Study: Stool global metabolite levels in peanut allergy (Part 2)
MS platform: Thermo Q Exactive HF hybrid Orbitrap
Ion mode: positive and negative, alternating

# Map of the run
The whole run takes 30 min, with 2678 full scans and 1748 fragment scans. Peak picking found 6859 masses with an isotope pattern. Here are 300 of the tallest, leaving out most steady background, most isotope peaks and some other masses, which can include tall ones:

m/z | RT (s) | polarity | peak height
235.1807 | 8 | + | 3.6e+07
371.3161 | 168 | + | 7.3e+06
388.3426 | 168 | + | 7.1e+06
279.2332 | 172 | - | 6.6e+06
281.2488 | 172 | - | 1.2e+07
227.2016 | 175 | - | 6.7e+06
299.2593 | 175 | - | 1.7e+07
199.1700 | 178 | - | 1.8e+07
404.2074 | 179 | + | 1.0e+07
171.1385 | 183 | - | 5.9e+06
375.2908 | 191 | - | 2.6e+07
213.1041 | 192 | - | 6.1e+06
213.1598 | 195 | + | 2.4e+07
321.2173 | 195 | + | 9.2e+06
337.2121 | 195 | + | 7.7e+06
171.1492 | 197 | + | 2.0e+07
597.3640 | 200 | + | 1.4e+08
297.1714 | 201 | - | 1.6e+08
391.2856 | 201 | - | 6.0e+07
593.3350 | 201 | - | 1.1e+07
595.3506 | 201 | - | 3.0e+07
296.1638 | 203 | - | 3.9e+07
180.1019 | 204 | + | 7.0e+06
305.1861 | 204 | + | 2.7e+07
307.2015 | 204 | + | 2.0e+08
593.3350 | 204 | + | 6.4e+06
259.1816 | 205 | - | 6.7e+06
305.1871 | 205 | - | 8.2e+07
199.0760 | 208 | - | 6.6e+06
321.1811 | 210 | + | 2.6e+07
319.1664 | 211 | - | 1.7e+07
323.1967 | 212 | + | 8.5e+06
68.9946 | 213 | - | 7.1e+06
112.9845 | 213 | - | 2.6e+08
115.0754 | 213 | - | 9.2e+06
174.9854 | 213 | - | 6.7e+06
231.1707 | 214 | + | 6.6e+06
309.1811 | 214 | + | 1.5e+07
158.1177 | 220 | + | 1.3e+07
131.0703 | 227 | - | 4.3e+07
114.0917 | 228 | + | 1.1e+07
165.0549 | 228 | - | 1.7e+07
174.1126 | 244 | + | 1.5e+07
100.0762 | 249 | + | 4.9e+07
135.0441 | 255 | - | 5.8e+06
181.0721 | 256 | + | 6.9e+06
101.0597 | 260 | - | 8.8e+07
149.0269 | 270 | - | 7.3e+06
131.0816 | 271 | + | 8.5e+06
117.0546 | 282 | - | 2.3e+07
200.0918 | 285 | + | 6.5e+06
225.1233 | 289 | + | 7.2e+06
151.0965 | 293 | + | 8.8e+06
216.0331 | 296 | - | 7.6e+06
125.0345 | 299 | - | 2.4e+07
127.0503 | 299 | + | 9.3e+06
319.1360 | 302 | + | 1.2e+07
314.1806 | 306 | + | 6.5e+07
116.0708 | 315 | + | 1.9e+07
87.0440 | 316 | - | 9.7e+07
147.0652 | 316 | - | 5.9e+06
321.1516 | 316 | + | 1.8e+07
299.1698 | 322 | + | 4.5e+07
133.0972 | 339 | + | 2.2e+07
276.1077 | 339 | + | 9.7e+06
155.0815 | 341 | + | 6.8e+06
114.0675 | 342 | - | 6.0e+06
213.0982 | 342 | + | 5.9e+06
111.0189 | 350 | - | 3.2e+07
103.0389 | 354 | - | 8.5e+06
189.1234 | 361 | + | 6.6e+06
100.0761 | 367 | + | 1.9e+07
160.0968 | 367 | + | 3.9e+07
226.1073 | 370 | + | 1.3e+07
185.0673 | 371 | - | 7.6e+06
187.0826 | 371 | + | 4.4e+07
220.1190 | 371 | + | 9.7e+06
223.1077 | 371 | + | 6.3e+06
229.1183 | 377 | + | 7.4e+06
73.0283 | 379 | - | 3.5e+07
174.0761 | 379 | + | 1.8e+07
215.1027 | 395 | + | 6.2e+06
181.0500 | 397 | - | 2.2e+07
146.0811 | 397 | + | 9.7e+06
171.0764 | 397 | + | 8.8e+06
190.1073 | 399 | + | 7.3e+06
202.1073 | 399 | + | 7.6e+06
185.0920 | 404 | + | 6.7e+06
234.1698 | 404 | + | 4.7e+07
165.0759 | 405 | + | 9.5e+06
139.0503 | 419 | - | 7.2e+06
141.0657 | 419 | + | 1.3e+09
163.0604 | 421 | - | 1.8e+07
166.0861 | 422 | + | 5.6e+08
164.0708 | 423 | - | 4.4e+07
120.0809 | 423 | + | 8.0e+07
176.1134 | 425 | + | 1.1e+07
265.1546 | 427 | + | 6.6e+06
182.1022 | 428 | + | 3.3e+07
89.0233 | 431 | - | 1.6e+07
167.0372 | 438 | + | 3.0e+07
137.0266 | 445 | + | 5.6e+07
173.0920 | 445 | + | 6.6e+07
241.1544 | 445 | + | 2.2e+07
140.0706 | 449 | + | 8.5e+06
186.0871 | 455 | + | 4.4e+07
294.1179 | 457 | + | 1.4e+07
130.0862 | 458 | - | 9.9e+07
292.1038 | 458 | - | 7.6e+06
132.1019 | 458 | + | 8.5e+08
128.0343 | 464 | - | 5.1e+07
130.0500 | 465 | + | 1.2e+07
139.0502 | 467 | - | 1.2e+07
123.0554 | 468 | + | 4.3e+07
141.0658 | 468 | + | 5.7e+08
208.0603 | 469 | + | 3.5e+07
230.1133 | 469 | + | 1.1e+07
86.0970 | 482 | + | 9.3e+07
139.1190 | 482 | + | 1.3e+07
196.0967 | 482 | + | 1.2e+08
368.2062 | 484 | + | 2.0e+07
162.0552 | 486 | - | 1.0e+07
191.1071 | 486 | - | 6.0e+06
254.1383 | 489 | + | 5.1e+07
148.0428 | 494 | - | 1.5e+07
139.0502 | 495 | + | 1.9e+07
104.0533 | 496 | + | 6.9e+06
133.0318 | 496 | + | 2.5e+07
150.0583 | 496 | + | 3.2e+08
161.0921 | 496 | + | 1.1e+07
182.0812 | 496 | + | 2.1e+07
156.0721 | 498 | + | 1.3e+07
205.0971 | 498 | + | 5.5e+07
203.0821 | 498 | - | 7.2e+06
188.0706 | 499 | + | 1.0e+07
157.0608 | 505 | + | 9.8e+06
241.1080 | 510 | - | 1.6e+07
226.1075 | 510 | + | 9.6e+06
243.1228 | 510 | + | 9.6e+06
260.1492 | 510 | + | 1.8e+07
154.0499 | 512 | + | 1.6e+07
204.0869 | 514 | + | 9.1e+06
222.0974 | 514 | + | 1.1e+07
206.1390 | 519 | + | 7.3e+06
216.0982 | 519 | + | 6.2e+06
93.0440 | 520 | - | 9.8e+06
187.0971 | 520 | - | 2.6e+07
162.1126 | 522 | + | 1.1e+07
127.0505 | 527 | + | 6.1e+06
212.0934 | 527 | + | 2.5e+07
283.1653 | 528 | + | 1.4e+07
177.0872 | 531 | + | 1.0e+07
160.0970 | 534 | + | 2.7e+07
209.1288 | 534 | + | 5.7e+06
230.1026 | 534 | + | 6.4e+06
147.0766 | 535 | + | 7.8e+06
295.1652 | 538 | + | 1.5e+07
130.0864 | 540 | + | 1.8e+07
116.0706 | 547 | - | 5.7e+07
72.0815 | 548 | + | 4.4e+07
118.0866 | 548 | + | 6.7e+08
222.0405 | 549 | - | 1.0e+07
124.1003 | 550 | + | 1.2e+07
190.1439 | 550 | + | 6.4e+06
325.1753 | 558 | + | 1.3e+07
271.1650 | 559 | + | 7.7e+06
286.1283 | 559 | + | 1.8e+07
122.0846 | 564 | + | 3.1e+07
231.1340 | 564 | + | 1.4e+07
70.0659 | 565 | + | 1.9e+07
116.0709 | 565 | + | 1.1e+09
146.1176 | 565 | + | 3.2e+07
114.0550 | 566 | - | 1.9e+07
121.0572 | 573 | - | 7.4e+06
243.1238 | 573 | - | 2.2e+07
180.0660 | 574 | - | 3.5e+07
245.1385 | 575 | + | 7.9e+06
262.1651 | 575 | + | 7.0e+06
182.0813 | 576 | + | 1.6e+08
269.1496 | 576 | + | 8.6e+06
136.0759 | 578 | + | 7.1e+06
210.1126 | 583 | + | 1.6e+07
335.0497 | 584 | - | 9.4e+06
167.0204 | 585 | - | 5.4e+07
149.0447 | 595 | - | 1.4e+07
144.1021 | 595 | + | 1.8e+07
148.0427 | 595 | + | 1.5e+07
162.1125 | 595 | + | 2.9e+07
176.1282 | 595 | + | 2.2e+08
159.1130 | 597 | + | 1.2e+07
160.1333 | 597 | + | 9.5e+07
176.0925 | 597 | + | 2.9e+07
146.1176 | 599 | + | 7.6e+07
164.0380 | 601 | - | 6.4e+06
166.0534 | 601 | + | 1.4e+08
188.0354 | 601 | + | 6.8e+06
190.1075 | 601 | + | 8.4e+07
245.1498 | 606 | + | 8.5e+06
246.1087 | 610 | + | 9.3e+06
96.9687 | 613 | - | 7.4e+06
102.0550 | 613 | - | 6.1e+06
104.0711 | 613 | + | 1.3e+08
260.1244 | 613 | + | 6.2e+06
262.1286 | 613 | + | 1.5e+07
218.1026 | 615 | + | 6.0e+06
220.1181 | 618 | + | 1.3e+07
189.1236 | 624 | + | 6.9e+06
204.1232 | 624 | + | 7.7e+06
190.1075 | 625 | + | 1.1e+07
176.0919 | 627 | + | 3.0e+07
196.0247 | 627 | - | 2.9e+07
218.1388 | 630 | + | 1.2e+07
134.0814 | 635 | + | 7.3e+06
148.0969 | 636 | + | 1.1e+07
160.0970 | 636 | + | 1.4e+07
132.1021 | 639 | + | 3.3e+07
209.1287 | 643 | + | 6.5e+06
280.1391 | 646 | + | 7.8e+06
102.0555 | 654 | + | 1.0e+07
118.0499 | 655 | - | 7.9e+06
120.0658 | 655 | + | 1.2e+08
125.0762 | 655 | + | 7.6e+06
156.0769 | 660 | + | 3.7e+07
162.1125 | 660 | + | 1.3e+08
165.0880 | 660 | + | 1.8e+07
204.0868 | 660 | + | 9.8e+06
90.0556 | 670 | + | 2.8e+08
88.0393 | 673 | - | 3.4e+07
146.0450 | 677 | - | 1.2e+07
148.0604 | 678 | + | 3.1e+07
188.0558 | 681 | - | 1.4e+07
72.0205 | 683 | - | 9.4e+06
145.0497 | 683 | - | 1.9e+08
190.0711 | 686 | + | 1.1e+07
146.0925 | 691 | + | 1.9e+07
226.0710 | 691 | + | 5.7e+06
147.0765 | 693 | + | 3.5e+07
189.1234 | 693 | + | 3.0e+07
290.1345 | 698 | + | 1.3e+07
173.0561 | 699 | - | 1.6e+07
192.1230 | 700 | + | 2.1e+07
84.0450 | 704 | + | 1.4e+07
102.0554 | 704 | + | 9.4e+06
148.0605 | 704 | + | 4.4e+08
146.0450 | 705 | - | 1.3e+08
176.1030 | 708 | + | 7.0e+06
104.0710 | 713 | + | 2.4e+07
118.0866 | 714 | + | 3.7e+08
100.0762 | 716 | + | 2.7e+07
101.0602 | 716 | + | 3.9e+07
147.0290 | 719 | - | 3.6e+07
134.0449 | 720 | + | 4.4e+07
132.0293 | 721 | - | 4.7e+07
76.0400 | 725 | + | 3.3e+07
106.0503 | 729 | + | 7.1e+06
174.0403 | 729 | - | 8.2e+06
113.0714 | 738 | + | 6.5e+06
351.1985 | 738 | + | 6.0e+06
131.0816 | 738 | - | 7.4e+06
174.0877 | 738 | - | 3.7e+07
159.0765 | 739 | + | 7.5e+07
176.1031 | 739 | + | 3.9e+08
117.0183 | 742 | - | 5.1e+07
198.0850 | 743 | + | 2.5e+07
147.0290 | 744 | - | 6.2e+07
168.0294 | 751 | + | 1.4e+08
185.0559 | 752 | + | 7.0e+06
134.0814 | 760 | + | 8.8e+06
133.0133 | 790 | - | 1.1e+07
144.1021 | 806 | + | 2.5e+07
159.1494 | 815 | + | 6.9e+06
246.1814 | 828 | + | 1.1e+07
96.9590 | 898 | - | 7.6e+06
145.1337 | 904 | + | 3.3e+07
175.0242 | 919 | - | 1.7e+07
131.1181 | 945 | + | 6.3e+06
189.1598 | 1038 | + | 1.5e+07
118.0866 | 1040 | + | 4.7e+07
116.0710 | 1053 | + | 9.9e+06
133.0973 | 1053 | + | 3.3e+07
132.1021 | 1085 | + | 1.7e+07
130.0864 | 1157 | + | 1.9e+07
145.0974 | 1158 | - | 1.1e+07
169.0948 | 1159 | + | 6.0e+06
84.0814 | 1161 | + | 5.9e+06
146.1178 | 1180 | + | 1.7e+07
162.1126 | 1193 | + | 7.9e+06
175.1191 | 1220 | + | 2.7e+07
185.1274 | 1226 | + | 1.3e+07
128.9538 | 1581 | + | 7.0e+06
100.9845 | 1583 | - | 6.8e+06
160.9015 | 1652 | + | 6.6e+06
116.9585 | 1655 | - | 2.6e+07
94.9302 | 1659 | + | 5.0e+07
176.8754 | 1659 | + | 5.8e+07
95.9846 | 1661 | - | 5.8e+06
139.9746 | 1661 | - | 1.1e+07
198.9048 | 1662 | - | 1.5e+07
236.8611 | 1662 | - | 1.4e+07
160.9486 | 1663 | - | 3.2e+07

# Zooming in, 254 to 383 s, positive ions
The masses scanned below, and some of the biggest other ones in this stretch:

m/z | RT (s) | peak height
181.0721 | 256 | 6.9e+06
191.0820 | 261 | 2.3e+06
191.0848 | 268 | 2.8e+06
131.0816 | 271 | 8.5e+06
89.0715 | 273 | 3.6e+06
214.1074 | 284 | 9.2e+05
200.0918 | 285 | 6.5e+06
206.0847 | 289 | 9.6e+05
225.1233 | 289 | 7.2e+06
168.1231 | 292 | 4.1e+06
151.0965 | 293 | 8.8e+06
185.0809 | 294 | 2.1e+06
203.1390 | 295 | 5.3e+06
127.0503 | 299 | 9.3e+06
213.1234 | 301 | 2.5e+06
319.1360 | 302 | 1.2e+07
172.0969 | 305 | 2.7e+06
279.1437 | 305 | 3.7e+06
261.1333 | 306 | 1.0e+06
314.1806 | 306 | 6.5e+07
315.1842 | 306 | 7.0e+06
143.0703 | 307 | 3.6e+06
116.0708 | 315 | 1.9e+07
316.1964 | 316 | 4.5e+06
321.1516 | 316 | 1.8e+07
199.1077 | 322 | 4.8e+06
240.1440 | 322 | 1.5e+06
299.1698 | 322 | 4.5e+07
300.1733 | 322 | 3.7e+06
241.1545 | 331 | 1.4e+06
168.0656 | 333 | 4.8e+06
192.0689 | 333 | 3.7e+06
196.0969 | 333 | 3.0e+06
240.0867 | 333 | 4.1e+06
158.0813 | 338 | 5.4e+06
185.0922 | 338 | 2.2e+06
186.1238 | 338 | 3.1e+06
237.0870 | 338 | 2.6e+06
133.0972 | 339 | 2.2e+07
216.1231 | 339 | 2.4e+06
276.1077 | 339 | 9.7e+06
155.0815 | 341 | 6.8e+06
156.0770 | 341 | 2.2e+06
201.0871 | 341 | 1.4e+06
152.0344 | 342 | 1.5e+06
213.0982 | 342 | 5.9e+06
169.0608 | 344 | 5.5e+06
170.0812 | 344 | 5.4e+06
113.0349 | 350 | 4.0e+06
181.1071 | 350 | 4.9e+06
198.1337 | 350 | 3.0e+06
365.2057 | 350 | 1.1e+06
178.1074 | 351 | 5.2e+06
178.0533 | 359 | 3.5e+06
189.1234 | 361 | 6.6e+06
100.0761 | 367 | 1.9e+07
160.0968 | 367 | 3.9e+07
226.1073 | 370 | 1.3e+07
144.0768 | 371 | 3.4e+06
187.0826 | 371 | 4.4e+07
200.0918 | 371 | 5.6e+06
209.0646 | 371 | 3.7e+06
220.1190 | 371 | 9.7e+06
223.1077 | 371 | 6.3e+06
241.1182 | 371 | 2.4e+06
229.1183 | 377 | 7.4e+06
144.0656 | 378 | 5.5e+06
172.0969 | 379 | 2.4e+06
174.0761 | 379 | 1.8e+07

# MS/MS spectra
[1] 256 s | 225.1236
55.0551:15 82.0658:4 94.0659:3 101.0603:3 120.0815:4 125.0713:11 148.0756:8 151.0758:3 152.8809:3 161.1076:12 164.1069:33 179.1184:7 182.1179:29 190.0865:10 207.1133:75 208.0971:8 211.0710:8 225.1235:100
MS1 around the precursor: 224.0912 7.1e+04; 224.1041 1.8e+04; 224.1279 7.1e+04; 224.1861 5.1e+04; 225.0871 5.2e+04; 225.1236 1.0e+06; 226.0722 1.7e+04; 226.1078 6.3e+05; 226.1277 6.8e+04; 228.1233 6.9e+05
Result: Composition C11H17N2O3+; not identified further.

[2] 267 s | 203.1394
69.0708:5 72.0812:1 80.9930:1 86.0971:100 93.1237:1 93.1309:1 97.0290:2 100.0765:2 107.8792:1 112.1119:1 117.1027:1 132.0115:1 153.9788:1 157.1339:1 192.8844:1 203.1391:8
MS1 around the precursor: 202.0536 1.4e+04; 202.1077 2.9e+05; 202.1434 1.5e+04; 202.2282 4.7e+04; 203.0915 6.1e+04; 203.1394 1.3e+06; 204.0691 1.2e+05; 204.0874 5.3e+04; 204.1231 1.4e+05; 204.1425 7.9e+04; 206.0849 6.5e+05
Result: C9H19N2O3+; most likely C9H18N2O3 as [M+H]+. No structure assigned. Class: Carboxylic acids and derivatives.
Possible structures for C9H18N2O3 [M+H]+ (probability): H-ile-ala-oh, CCC(C)C(N)C(=O)NC(C)C(=O)O: 26% | something else: 74%

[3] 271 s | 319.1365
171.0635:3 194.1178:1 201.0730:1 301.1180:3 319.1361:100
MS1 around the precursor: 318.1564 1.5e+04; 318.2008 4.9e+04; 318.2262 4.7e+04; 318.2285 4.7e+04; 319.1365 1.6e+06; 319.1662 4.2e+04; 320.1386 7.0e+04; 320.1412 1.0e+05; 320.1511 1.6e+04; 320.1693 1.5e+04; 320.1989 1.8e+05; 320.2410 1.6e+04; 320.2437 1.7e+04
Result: Ion formula probably C12H24NaO8+. Another ion of the same compound would help confirm this.

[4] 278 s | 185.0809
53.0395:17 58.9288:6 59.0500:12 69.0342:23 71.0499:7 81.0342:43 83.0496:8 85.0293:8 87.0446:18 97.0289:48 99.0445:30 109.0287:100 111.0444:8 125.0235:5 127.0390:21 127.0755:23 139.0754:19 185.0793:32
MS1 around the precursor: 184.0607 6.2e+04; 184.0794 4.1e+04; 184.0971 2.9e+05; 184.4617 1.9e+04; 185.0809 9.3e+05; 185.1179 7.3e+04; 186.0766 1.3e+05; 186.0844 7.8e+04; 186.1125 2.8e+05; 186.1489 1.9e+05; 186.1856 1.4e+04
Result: Composition C9H13O4+; not identified further.

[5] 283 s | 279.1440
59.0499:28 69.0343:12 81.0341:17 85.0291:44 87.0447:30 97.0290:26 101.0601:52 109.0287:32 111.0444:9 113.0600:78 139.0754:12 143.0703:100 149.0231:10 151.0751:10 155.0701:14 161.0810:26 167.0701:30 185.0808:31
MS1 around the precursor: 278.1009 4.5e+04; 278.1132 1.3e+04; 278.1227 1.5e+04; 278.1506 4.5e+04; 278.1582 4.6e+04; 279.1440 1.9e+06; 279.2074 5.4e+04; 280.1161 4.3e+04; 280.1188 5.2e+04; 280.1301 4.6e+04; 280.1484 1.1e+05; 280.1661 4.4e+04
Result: Low-mass fragments fit 87.0447 C4H7O2+, 85.0291 C4H5O2+, 69.0343 C4H5O+, 59.0499 C3H7O+. Ranked ion formulas (unconfirmed): C12H23O7+, score 0.89. If right, neutral C12H22O7, [M+H]+.

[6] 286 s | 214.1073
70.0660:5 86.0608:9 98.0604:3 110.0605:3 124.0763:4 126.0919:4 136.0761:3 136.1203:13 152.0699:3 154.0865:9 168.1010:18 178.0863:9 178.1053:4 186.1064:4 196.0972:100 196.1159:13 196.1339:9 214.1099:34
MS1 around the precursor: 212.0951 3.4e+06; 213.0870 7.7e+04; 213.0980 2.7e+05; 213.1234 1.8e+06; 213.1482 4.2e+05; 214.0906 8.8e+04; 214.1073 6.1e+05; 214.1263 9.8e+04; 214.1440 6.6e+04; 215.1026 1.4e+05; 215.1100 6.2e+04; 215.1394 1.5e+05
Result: Composition C10H16NO4+; not identified further.

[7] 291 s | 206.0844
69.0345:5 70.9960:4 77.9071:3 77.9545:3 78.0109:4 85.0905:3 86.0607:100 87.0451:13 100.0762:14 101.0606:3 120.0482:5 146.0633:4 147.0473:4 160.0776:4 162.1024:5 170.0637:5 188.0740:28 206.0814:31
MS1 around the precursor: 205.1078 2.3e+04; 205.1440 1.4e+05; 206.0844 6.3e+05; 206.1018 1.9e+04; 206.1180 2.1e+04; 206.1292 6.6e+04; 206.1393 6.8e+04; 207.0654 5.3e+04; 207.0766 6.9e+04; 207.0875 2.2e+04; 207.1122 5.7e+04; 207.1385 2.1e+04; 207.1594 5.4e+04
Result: C8H16NO3S+; most likely C8H15NO3S as [M+H]+. No structure assigned.

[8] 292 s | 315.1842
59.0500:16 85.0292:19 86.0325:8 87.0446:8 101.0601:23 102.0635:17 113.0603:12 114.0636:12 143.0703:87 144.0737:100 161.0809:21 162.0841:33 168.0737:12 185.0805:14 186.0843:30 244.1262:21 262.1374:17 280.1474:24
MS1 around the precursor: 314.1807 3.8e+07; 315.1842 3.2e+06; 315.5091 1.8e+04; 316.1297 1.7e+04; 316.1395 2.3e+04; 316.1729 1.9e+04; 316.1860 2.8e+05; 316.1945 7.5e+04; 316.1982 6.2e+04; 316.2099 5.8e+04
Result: Neutral losses: H2O + NH3 to 280.1474. Low-mass fragments fit 113.0603 C6H9O2+, 87.0446 C4H7O2+, 85.0292 C4H5O2+, 59.0500 C3H7O+.

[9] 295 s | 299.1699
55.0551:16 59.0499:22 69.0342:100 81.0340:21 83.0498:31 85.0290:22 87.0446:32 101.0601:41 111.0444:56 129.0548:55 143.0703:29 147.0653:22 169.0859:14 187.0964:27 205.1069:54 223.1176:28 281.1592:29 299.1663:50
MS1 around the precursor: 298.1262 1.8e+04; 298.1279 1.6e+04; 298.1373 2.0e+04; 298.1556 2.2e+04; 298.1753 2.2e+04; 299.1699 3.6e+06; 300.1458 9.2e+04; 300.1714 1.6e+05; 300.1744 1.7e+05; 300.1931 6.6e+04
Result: Neutral losses: H2O to 281.1592. Low-mass fragments fit 87.0446 C4H7O2+, 85.0290 C4H5O2+, 83.0498 C5H7O+, 69.0342 C4H5O+, 59.0499 C3H7O+. Ranked ion formulas (unconfirmed): C12H27O8+, score 0.86; C13H23N4O4+, score 0.13. If right, neutral C12H26O8, [M+H]+.

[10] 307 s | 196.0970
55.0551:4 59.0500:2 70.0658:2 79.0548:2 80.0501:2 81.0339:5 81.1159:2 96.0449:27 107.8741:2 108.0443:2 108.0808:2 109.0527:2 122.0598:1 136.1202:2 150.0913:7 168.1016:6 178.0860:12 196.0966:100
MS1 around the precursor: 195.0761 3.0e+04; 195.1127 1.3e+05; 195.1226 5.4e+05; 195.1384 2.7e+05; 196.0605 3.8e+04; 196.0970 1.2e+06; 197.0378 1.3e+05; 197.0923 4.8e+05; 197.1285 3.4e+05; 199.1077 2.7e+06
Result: Composition C10H14NO3+; not identified further.

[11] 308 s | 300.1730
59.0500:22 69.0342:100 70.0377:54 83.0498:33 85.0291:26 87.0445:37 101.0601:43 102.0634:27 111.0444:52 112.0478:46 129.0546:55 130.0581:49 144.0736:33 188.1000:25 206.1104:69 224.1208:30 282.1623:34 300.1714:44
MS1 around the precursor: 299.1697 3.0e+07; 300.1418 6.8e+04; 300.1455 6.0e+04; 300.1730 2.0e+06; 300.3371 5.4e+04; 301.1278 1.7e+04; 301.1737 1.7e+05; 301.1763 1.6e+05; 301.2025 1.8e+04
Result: Neutral losses: H2O to 282.1623. Low-mass fragments fit 87.0445 C4H7O2+, 85.0291 C4H5O2+, 83.0498 C5H7O+, 69.0342 C4H5O+, 59.0500 C3H7O+.

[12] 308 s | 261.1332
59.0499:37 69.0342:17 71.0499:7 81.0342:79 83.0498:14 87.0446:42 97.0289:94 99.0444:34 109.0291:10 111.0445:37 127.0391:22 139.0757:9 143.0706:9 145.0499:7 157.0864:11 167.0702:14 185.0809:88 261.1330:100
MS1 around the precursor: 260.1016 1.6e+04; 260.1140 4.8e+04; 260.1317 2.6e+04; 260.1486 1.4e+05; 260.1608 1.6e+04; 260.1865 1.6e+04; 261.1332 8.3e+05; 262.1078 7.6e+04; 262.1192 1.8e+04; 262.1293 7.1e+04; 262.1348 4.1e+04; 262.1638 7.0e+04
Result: C12H21O6+; most likely C12H20O6 as [M+H]+. No structure assigned.

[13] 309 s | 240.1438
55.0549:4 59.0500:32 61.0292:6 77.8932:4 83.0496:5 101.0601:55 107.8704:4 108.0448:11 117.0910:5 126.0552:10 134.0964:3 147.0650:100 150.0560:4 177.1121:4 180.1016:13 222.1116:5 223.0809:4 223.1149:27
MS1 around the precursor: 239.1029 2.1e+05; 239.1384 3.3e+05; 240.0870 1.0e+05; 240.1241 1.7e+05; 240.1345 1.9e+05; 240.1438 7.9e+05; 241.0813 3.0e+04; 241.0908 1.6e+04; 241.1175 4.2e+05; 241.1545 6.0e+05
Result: Ion formula probably C9H22NO6+.

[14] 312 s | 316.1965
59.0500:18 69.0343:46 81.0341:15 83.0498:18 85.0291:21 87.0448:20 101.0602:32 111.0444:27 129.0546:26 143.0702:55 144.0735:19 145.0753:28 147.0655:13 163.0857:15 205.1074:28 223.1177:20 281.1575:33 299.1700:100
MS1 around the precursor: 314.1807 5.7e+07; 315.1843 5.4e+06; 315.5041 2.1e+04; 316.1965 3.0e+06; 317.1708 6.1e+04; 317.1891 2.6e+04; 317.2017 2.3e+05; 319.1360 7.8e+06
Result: Neutral losses: NH3 to 299.1700. Low-mass fragments fit 87.0448 C4H7O2+, 85.0291 C4H5O2+, 83.0498 C5H7O+, 69.0343 C4H5O+, 59.0500 C3H7O+.

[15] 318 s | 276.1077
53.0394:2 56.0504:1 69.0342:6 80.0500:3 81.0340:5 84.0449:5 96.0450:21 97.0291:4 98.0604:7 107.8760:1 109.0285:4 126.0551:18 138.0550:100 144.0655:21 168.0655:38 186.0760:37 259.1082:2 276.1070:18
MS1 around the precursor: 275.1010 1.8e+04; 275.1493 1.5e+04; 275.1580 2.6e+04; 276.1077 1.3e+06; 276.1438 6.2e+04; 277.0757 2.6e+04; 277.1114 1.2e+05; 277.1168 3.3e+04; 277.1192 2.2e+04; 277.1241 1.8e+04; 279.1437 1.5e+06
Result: Composition C11H18NO7+; not identified further. Class: Organooxygen compounds.

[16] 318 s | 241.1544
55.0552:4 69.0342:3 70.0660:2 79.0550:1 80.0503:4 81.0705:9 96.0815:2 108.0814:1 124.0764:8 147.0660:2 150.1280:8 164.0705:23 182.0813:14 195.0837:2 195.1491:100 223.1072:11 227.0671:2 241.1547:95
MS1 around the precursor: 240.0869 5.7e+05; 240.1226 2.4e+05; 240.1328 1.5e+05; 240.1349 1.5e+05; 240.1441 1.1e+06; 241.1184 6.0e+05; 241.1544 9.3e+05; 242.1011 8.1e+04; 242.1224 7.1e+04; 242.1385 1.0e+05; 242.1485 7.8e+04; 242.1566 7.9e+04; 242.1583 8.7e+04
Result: C12H21N2O3+; most likely C12H20N2O3 as [M+H]+. No structure assigned. Class: Carboxylic acids and derivatives.

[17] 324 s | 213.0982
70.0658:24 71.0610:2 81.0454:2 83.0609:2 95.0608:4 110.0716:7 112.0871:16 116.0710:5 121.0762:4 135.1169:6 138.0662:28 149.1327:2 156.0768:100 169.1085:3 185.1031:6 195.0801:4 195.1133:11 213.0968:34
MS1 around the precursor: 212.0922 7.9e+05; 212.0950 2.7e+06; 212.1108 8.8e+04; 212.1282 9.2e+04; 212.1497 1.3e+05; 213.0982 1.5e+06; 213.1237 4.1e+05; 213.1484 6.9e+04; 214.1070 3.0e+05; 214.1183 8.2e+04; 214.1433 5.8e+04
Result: Neutral losses: C2H5NO2 to 138.0662. C8H13N4O3+; most likely C8H12N4O3 as [M+H]+. No structure assigned.

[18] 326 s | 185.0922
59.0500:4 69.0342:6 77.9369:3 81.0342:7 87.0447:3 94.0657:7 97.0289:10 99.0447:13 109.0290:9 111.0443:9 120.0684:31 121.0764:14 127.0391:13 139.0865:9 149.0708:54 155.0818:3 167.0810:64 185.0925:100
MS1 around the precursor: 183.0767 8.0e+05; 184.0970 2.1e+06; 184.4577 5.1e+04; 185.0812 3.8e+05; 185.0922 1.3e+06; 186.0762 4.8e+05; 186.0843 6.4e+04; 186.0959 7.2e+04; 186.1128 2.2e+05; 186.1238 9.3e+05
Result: C8H13N2O3+; most likely C8H12N2O3 as [M+H]+. No structure assigned.

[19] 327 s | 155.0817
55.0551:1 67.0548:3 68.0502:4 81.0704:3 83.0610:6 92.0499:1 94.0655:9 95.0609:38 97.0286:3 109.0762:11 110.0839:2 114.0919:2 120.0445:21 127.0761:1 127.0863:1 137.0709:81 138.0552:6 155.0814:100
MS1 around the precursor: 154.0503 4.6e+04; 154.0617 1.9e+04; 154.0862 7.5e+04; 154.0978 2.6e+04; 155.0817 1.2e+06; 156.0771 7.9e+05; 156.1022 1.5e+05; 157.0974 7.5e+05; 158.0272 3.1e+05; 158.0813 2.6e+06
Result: Neutral losses: H2O to 137.0709, H2O + NH3 to 120.0445, CH2O2 to 109.0762, C2H4O2 to 95.0609. C7H11N2O2+; most likely C7H10N2O2 as [M+H]+. No structure assigned.

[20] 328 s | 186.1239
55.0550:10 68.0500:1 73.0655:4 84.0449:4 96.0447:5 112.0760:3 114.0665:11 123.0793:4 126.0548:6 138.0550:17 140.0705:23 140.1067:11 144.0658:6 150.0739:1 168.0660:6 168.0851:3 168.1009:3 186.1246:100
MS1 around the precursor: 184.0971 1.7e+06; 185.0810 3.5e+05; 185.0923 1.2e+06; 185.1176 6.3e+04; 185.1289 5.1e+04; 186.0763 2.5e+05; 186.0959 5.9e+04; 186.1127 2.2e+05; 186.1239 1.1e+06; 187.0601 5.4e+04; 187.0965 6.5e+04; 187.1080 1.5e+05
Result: Ion formula probably C8H16N3O2+. This spectrum alone may not be enough to confirm it.

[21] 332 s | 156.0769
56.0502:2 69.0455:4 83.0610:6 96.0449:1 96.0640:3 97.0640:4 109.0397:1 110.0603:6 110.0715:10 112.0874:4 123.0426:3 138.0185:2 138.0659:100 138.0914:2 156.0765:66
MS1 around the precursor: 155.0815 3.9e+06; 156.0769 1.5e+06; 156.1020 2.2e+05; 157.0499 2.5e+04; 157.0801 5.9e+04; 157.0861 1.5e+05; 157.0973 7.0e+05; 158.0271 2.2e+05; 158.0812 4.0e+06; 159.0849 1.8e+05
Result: C6H10N3O2+; most likely C6H9N3O2 as [M+H]+. No structure assigned.

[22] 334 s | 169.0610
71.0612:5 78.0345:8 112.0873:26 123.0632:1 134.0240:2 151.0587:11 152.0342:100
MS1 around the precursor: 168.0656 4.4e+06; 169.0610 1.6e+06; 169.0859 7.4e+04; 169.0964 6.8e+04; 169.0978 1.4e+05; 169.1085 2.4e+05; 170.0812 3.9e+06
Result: Composition C7H9N2O3+; not identified further.
Possible structures for C7H8N2O3 [M+H]+ (probability): 3-hydrazinyl-4-hydroxybenzoic acid, NNc1cc(C(=O)O)ccc1O: 16% | 5-hydrazinyl-2-hydroxybenzoic acid, NNc1ccc(O)c(C(=O)O)c1: 5% | NNc1c(O)cccc1C(=O)O (in silico): 4% | 3-hydrazinyl-2-hydroxybenzoic acid, NNc1cccc(C(=O)O)c1O: 4% | something else: 71%

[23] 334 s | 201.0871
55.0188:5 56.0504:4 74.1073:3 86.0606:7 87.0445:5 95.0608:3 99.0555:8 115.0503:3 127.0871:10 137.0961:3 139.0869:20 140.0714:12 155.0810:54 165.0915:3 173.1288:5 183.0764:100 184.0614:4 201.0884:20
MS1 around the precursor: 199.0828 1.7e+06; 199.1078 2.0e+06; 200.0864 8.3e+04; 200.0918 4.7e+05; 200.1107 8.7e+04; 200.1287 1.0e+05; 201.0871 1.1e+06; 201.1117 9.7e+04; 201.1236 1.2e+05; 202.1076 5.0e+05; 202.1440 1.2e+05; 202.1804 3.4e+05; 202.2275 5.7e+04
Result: C8H13N2O4+; most likely C8H12N2O4 as [M+H]+. No structure assigned.

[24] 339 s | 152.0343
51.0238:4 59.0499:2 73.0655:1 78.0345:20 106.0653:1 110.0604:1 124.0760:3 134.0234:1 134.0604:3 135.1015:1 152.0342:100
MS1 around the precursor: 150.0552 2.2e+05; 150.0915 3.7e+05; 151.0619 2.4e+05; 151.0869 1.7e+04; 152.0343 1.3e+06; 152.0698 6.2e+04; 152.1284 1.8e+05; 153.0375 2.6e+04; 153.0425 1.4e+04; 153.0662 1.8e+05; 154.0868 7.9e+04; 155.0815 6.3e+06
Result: Composition C7H6NO3+; not identified further. Another ion of the same compound would help confirm this.

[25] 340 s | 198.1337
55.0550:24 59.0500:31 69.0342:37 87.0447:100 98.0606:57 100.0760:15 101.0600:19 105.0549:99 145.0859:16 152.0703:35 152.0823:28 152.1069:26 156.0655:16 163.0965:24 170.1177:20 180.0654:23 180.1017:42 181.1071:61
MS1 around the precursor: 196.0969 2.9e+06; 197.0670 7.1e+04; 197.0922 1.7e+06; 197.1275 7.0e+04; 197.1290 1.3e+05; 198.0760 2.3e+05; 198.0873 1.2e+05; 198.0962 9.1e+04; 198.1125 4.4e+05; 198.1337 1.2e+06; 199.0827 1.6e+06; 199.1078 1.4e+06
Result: Composition C7H20NO5+; not identified further.

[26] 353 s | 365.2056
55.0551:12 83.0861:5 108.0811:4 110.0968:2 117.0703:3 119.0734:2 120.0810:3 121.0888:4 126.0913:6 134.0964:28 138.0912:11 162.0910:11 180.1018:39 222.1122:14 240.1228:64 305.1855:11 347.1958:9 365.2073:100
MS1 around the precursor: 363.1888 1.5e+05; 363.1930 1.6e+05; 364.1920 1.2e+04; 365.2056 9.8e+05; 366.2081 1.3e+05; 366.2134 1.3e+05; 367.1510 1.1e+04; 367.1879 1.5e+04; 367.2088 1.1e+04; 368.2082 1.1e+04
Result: Neutral losses: H2O to 347.1958, C2H4O2 to 305.1855. Low-mass fragments fit 134.0964 C9H12N+, 108.0811 C7H10N+, 83.0861 C6H11+, 55.0551 C4H7+. Ranked ion formulas (unconfirmed): C19H29N2O5+, score 0.41.

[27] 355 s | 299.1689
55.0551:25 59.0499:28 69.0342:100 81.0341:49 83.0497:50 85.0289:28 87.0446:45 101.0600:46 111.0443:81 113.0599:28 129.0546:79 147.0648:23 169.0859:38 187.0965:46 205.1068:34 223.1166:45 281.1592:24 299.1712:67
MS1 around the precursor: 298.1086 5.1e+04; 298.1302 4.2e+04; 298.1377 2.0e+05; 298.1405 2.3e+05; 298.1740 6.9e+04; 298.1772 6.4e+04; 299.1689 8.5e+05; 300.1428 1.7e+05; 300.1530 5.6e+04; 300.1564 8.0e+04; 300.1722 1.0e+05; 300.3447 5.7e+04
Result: Neutral losses: H2O to 281.1592. Ion formula probably C12H27O8+.

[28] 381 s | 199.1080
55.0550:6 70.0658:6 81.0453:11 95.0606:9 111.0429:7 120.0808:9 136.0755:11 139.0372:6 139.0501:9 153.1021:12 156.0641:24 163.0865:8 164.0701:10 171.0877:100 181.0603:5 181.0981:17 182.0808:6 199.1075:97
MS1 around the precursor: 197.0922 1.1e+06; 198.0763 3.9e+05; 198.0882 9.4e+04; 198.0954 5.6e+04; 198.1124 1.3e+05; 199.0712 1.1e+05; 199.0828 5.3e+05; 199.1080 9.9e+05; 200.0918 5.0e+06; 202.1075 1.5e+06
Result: Neutral losses: H2O to 181.0981, H2O + NH3 to 164.0701, CH2O2 to 153.1021. Ion formula probably C9H15N2O3+.

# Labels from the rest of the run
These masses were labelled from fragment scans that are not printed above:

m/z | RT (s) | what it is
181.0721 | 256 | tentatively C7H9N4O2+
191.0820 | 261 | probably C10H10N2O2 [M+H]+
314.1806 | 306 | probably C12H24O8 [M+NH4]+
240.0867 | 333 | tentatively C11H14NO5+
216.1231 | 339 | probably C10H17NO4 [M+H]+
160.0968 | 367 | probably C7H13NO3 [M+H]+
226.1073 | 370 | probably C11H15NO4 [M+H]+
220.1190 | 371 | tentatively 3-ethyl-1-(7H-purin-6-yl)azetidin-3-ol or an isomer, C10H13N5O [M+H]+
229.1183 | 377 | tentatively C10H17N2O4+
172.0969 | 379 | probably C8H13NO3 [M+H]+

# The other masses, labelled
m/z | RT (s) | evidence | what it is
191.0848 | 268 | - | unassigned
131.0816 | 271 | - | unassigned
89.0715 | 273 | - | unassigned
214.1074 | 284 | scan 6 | C10H16NO4+
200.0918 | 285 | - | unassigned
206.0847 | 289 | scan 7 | probably C8H15NO3S [M+H]+
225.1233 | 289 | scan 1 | C11H17N2O3+
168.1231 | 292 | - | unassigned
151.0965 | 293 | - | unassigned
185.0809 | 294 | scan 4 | C9H13O4+
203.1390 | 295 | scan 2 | probably C9H18N2O3 [M+H]+
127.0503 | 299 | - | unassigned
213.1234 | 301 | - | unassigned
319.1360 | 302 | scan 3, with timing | probably [M+Na]+ of the molecule that gives 314.1806 (C12H24O8)
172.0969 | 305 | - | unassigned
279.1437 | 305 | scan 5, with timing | probably [M+H-H2O]+ of the molecule that gives 314.1806 (C12H24O8)
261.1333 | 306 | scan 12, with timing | probably [M+H-2H2O]+ of the molecule that gives 314.1806 (C12H24O8)
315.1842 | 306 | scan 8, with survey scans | probably an isotope peak of 314.1806
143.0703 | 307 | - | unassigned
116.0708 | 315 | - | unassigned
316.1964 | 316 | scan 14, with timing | probably [M+NH4]+ of the molecule that gives 299.1698 (tentatively C12H26O8)
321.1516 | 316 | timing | probably [M+Na]+ of the molecule that gives 299.1698 (tentatively C12H26O8)
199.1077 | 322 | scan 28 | tentatively C9H15N2O3+
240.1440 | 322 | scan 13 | tentatively C9H22NO6+
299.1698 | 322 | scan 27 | tentatively C12H27O8+, which with 321.1516 and 316.1964 fits [M+H]+ of C12H26O8
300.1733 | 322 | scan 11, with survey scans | probably an isotope peak of 299.1698
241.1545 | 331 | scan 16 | probably C12H20N2O3 [M+H]+
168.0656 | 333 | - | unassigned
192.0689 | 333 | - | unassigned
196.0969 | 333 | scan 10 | C10H14NO3+
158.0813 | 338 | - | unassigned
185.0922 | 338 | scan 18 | probably C8H12N2O3 [M+H]+
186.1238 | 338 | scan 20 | tentatively C8H16N3O2+
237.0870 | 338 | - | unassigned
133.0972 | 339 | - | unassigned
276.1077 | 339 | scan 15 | C11H18NO7+
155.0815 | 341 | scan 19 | probably C7H10N2O2 [M+H]+
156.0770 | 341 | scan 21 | probably C6H9N3O2 [M+H]+
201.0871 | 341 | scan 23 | probably C8H12N2O4 [M+H]+
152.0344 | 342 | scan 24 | probably C7H6NO3+
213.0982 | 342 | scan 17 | probably C8H12N4O3 [M+H]+
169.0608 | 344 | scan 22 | C7H9N2O3+
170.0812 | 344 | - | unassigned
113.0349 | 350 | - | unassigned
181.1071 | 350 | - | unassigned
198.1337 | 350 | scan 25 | C7H20NO5+
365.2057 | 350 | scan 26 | unassigned
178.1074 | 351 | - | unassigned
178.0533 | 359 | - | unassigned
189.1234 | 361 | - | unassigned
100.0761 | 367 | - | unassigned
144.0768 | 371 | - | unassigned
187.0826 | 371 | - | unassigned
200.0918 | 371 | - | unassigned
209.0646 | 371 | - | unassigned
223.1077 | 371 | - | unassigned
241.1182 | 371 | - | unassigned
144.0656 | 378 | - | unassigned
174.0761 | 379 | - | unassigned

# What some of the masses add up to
- At 306 s, 4 masses probably come from one molecule, C12H24O8: 314.1806 [M+NH4]+, 319.1360 [M+Na]+, 279.1437 [M+H-H2O]+ and 261.1333 [M+H-2H2O]+.
- At 322 s, 3 masses probably come from one molecule, C12H26O8: 299.1698 [M+H]+, 321.1516 [M+Na]+ and 316.1964 [M+NH4]+.